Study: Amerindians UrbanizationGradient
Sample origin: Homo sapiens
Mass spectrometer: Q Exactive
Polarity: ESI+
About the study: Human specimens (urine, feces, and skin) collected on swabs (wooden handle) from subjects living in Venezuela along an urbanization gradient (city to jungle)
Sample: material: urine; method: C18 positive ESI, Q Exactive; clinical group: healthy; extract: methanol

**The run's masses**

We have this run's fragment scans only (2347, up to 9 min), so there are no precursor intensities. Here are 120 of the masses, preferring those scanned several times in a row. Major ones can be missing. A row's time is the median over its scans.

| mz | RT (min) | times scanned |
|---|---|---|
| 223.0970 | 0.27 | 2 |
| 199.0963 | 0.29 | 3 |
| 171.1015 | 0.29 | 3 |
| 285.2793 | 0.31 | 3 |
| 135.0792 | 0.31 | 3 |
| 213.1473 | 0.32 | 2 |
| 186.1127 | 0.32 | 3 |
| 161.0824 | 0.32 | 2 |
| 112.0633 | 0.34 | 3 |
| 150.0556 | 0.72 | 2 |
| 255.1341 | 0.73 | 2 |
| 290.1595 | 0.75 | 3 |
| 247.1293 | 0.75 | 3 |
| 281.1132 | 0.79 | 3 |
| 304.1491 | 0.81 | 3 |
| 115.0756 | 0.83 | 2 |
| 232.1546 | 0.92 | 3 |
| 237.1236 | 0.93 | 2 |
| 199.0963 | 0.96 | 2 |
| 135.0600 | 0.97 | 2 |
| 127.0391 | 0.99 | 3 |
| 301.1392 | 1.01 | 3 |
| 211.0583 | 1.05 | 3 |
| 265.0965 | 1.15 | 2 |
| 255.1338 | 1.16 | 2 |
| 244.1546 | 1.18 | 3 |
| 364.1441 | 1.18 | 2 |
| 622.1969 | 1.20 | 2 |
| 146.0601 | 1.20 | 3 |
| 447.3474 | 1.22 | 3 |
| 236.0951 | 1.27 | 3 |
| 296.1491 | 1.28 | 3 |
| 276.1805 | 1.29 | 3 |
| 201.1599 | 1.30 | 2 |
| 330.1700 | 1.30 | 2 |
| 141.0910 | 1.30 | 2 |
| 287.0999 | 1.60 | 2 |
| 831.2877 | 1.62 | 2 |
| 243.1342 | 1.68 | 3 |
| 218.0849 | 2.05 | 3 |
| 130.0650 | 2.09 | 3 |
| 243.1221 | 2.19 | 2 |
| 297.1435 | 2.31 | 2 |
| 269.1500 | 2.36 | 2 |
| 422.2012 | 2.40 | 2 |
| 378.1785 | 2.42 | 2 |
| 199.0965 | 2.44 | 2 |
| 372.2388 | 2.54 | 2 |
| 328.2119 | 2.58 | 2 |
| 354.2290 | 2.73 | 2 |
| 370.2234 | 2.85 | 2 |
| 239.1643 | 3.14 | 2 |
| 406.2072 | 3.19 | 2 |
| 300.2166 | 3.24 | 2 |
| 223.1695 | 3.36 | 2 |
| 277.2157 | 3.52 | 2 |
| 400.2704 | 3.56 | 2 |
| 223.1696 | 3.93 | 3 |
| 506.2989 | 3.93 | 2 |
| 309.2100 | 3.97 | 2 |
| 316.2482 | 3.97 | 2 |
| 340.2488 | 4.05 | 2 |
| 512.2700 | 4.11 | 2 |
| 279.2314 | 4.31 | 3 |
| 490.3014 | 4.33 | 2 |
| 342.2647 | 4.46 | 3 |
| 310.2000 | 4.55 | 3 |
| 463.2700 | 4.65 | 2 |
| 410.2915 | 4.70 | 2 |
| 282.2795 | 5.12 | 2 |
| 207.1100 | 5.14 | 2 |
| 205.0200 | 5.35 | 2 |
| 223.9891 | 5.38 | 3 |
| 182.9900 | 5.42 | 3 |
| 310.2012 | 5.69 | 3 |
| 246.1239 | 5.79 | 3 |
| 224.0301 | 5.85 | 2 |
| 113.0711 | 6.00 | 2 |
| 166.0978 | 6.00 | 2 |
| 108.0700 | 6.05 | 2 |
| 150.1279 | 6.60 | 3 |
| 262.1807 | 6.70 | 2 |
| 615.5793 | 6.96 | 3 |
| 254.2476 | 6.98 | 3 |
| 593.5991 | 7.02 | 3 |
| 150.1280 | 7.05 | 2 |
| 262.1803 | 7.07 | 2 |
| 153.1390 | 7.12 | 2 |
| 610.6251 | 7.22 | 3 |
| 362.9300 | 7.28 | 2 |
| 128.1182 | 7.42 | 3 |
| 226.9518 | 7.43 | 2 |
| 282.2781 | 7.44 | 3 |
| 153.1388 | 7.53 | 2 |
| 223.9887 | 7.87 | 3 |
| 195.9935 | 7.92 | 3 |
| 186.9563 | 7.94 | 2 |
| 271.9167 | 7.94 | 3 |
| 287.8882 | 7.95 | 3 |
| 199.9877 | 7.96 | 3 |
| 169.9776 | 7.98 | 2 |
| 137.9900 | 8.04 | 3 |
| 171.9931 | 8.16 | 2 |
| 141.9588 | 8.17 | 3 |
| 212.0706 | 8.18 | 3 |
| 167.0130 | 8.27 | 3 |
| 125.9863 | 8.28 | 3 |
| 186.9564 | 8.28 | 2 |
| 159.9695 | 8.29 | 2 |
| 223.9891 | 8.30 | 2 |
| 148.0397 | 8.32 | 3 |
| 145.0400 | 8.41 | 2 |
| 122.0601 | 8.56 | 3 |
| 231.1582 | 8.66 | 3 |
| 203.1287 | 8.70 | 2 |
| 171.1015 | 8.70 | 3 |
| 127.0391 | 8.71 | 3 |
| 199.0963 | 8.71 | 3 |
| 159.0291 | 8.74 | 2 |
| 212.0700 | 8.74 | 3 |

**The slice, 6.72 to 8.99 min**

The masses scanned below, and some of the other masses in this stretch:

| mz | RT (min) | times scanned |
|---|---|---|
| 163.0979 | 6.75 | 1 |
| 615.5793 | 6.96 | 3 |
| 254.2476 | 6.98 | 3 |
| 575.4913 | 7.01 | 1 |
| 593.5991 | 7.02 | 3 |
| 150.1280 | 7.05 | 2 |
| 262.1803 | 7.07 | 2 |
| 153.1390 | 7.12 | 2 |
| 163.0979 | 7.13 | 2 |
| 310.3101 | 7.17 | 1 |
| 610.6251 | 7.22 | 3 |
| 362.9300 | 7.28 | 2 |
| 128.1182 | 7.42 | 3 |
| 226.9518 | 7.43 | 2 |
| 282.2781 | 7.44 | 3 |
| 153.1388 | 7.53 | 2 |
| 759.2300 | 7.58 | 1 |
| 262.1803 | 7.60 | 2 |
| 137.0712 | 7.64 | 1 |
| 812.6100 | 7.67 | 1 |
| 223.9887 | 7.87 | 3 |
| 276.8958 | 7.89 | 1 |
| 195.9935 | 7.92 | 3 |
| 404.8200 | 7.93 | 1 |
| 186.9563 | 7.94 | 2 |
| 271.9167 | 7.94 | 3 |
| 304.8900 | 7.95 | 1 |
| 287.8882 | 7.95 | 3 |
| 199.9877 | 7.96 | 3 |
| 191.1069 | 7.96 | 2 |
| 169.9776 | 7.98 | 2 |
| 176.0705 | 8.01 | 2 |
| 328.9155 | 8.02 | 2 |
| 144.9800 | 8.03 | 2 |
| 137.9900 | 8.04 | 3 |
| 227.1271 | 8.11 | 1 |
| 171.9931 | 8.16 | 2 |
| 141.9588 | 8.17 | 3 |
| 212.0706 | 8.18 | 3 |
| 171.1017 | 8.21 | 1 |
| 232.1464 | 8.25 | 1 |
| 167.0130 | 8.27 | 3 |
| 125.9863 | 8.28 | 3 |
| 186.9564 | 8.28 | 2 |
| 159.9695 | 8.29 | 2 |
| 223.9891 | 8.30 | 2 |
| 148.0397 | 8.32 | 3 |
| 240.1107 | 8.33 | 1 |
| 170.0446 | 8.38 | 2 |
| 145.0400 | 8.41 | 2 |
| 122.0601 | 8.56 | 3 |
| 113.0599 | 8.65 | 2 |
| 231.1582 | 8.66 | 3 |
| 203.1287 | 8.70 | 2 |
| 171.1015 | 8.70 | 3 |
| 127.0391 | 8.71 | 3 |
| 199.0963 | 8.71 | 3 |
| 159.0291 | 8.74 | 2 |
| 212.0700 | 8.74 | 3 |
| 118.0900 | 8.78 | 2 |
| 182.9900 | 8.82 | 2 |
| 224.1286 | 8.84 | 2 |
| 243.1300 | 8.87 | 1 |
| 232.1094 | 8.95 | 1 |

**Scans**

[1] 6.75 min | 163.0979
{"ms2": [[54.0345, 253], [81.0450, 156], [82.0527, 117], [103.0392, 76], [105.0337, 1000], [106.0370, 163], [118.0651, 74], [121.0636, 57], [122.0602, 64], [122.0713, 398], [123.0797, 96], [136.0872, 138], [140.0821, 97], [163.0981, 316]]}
Fragments: 122.0713 C6H8N3+, 54.0345 C3H4N+. Ion formula C8H11N4+; adduct and structure open.

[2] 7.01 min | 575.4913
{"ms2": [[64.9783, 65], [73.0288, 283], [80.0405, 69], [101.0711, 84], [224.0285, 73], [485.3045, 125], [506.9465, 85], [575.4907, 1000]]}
Tentative composition C34H68KN2O2+. Another ion of the same compound would help confirm this. (p = 0.57)

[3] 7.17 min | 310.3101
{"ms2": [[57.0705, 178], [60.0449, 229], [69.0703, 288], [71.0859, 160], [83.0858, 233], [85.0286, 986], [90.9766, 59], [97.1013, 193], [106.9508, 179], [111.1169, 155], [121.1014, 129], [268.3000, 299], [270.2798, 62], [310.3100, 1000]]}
Fragment formulas: 268.3000 C18H38N+, 69.0703 C5H9+. Tentative composition C20H40NO+. May be an in-source fragment. (p = 0.75)

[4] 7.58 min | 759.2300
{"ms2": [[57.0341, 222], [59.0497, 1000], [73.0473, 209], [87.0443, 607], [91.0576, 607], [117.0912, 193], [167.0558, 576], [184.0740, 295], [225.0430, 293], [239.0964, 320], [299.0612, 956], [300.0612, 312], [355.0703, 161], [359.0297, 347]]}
By mass alone: 87.0443 C4H7O2+, 59.0497 C3H7O+, 57.0341 C3H5O+.

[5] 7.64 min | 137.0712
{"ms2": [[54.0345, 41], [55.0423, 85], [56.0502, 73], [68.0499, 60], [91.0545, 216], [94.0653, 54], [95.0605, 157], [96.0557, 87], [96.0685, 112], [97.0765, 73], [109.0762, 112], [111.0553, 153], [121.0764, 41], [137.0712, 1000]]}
Ion formula C7H9N2O+; adduct and structure open. (p = 0.99)

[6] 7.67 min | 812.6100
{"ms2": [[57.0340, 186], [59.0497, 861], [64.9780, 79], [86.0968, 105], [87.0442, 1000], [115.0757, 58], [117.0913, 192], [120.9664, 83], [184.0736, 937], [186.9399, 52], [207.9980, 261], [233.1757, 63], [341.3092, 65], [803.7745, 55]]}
A weak lead: PC 38:4, C46H84NO8P, [M+H]+. What was isolated is the M+2 isotope of that ion. (p = 0.70)

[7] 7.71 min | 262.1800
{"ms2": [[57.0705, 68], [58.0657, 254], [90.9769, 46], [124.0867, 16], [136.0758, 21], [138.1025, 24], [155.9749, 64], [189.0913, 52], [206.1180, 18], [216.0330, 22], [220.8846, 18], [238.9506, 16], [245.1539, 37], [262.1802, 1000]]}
Ion formula C16H24NO2+; adduct and structure open. This scan alone may not settle the call. (p = 0.98)

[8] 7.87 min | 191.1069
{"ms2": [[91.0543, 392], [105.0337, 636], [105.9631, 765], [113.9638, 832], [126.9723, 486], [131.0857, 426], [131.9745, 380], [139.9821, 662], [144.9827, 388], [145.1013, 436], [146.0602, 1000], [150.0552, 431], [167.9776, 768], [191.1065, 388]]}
Tentative composition C12H15O2+. May be an in-source fragment. Much of the strong signal is not assigned to this ion.

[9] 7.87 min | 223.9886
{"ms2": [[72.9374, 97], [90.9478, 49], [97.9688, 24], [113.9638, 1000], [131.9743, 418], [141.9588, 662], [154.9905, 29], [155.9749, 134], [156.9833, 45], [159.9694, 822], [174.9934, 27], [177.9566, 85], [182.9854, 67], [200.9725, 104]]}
Likely inorganic or metal-containing ion. (p = 0.80)

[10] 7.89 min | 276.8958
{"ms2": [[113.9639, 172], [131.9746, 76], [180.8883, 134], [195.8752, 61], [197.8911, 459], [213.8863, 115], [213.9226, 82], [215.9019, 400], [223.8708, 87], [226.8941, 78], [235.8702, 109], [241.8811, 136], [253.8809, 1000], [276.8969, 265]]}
Likely inorganic or metal-containing ion. (p = 0.80)

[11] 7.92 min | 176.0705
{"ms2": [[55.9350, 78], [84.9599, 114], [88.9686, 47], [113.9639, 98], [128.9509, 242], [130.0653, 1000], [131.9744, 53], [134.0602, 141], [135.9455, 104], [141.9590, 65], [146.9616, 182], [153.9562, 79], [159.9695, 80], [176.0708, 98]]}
[M+H]+ of C10H9NO2; best candidate, uncertain: Indole-3-acetic acid, O=C(O)Cc1c[nH]c2ccccc12. (p = 0.59).
Candidates for C10H9NO2 [M+H]+, with the chance of each: Indole-3-acetic acid, O=C(O)Cc1c[nH]c2ccccc12 (0.59) | 1,2-dihydroquinoline-2-carboxylic acid, O=C(O)C1C=Cc2ccccc2N1 (0.04) | 1H-indol-3-ylmethyl formate, O=COCc1c[nH]c2ccccc12 (0.03) | other (0.34)

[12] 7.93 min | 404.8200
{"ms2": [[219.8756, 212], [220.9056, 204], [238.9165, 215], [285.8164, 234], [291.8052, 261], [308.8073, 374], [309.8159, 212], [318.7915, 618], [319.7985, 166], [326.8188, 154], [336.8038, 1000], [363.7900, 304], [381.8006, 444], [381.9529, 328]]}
Likely inorganic or metal-containing ion. (p = 0.80)

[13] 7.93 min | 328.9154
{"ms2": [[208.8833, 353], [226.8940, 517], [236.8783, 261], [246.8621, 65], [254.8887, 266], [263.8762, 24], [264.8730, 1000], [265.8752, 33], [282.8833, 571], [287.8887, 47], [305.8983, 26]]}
Likely inorganic or metal-containing ion. (p = 0.80)

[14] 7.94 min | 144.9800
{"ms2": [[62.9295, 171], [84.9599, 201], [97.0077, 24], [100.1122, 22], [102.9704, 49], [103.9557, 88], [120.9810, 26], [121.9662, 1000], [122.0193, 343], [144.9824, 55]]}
Likely inorganic or metal-containing ion. (p = 0.80)

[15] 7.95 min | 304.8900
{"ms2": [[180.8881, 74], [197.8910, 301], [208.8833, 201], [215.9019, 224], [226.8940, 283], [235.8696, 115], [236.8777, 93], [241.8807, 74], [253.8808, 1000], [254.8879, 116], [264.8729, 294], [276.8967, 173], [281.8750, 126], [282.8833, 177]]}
Likely inorganic or metal-containing ion. (p = 0.80)

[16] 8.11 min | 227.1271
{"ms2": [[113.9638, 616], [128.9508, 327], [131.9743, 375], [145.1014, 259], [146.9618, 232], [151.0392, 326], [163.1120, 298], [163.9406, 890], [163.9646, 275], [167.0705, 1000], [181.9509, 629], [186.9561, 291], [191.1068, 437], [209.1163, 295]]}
Mass differences fit H2O to 209.1163, 2 H2O to 191.1068, CH2O2 + H2O to 163.1120.

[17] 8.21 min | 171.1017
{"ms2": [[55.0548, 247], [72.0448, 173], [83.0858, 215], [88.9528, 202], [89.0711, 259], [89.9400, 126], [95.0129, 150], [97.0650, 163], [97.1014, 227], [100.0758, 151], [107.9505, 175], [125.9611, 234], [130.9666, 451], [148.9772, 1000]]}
Fragment formulas: 97.1014 C7H13+, 55.0548 C4H7+. Ion formula C9H15O3+; adduct and structure open. Much of the strong signal is not assigned to this ion.

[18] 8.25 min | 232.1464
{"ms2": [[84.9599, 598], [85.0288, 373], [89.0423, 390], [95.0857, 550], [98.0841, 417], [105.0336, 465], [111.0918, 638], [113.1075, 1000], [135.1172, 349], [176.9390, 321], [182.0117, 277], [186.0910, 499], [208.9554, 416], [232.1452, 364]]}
Fragment formulas: 186.0910 C12H12NO+, 113.1075 C6H13N2+, 111.0918 C6H11N2+, 95.0857 C7H11+. [M+H]+ of C13H17N3O; a weak lead is Aminopyrine, Cc1c(N(C)C)c(=O)n(-c2ccccc2)n1C or something close to it. (p = 0.62)

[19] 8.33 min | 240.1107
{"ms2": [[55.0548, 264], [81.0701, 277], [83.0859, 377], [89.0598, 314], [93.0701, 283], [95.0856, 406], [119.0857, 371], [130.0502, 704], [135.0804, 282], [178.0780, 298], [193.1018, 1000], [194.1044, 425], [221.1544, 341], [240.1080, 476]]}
Tentative composition C16H15O2+. What was isolated is the M+1 isotope of that ion.

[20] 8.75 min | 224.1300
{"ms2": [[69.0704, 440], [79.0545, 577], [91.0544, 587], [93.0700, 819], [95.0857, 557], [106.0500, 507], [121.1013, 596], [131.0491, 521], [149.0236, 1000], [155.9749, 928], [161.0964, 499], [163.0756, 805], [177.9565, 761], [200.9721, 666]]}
By mass alone: 121.1013 C9H13+, 95.0857 C7H11+, 93.0700 C7H9+, 91.0544 C7H7+, 79.0545 C6H7+. Often a marker: 91.0544 (benzyl or tropylium); isomers are possible.

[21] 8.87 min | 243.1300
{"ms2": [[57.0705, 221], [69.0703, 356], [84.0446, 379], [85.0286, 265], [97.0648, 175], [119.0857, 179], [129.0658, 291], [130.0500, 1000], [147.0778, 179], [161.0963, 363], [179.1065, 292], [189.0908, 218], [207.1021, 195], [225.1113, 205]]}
By mass alone: 69.0703 C5H9+.

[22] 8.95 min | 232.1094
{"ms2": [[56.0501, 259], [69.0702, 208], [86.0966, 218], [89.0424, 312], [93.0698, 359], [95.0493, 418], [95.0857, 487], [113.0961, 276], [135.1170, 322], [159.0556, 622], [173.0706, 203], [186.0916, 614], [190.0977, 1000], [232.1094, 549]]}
Fragments: 190.0977 C10H12N3O+, 159.0556 C9H7N2O+, 95.0857 C7H11+. Likely formula C12H13N3O2 ([M+H]+, ion C12H14N3O2+). (p = 0.74).
Candidates for C12H13N3O2 [M+H]+, with the chance of each: 4-Formylaminoantipyrine, Cc1c(NC=O)c(=O)n(-c2ccccc2)n1C (0.14) | other (0.86)

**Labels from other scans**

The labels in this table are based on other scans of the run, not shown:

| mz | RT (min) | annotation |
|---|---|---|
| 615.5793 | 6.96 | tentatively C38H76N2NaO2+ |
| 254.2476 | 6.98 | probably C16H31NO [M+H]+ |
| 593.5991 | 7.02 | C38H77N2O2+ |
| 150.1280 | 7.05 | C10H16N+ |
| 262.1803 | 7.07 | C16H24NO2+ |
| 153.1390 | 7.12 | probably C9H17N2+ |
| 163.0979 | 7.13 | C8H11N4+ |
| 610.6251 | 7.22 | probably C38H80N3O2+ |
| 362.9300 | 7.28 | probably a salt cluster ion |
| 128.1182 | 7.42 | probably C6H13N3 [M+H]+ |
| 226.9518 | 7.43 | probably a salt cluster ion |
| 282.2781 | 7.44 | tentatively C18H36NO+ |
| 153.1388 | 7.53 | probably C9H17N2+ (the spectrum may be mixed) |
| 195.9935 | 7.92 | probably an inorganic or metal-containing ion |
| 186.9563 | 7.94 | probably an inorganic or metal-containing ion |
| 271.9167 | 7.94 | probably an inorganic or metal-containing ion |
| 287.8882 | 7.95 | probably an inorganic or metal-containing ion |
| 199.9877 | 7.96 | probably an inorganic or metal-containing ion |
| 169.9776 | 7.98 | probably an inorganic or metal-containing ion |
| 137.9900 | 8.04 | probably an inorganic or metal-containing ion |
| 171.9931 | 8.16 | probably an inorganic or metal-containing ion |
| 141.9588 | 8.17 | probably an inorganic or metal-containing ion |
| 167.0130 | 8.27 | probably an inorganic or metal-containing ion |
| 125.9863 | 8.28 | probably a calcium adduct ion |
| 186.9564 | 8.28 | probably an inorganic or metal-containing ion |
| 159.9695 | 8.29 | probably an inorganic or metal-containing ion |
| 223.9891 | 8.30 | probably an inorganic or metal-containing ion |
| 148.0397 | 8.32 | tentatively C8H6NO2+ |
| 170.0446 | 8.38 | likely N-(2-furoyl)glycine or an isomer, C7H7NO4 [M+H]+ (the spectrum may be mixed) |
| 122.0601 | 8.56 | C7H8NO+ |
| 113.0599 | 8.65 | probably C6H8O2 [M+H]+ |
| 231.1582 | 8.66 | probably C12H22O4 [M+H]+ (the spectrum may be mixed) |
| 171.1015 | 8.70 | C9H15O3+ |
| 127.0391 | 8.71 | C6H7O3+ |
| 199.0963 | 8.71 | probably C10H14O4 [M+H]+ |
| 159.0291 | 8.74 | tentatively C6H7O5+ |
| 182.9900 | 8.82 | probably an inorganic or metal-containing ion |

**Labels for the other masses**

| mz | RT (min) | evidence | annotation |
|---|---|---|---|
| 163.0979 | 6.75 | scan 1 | probably C8H11N4+ |
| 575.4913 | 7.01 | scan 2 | tentatively C34H68KN2O2+ |
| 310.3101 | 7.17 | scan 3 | tentatively C20H40NO+ |
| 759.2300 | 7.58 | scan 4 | unknown |
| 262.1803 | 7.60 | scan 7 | probably C16H24NO2+ |
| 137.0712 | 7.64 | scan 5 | C7H9N2O+ |
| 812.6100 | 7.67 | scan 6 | perhaps an isotope peak of C46H85NO8P+ |
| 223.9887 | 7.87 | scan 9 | probably an inorganic or metal-containing ion |
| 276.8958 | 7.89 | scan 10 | probably an inorganic or metal-containing ion |
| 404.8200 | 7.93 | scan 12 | probably an inorganic or metal-containing ion |
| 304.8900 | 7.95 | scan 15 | probably an inorganic or metal-containing ion |
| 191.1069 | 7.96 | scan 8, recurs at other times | tentatively C12H15O2+ (the spectrum may be mixed) (perhaps background, or a peak's tail) |
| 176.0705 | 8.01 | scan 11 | tentatively Indole-3-acetic acid, C10H9NO2 [M+H]+ |
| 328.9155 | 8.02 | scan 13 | probably an inorganic or metal-containing ion |
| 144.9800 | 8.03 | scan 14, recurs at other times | probably an inorganic or metal-containing ion (perhaps background, or a peak's tail) |
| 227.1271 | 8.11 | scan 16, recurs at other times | unknown (perhaps background, or a peak's tail) |
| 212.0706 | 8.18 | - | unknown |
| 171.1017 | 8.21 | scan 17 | probably C9H15O3+ (the spectrum may be mixed) |
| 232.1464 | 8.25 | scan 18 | tentatively Aminopyrine or an isomer, C13H17N3O [M+H]+ |
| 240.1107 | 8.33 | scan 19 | perhaps an isotope peak of C16H15O2+ |
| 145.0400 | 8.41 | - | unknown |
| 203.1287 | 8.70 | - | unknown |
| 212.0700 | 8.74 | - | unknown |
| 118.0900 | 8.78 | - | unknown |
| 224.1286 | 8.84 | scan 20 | unknown |
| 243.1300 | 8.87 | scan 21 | unknown |
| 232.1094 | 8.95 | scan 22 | probably C12H13N3O2 [M+H]+ |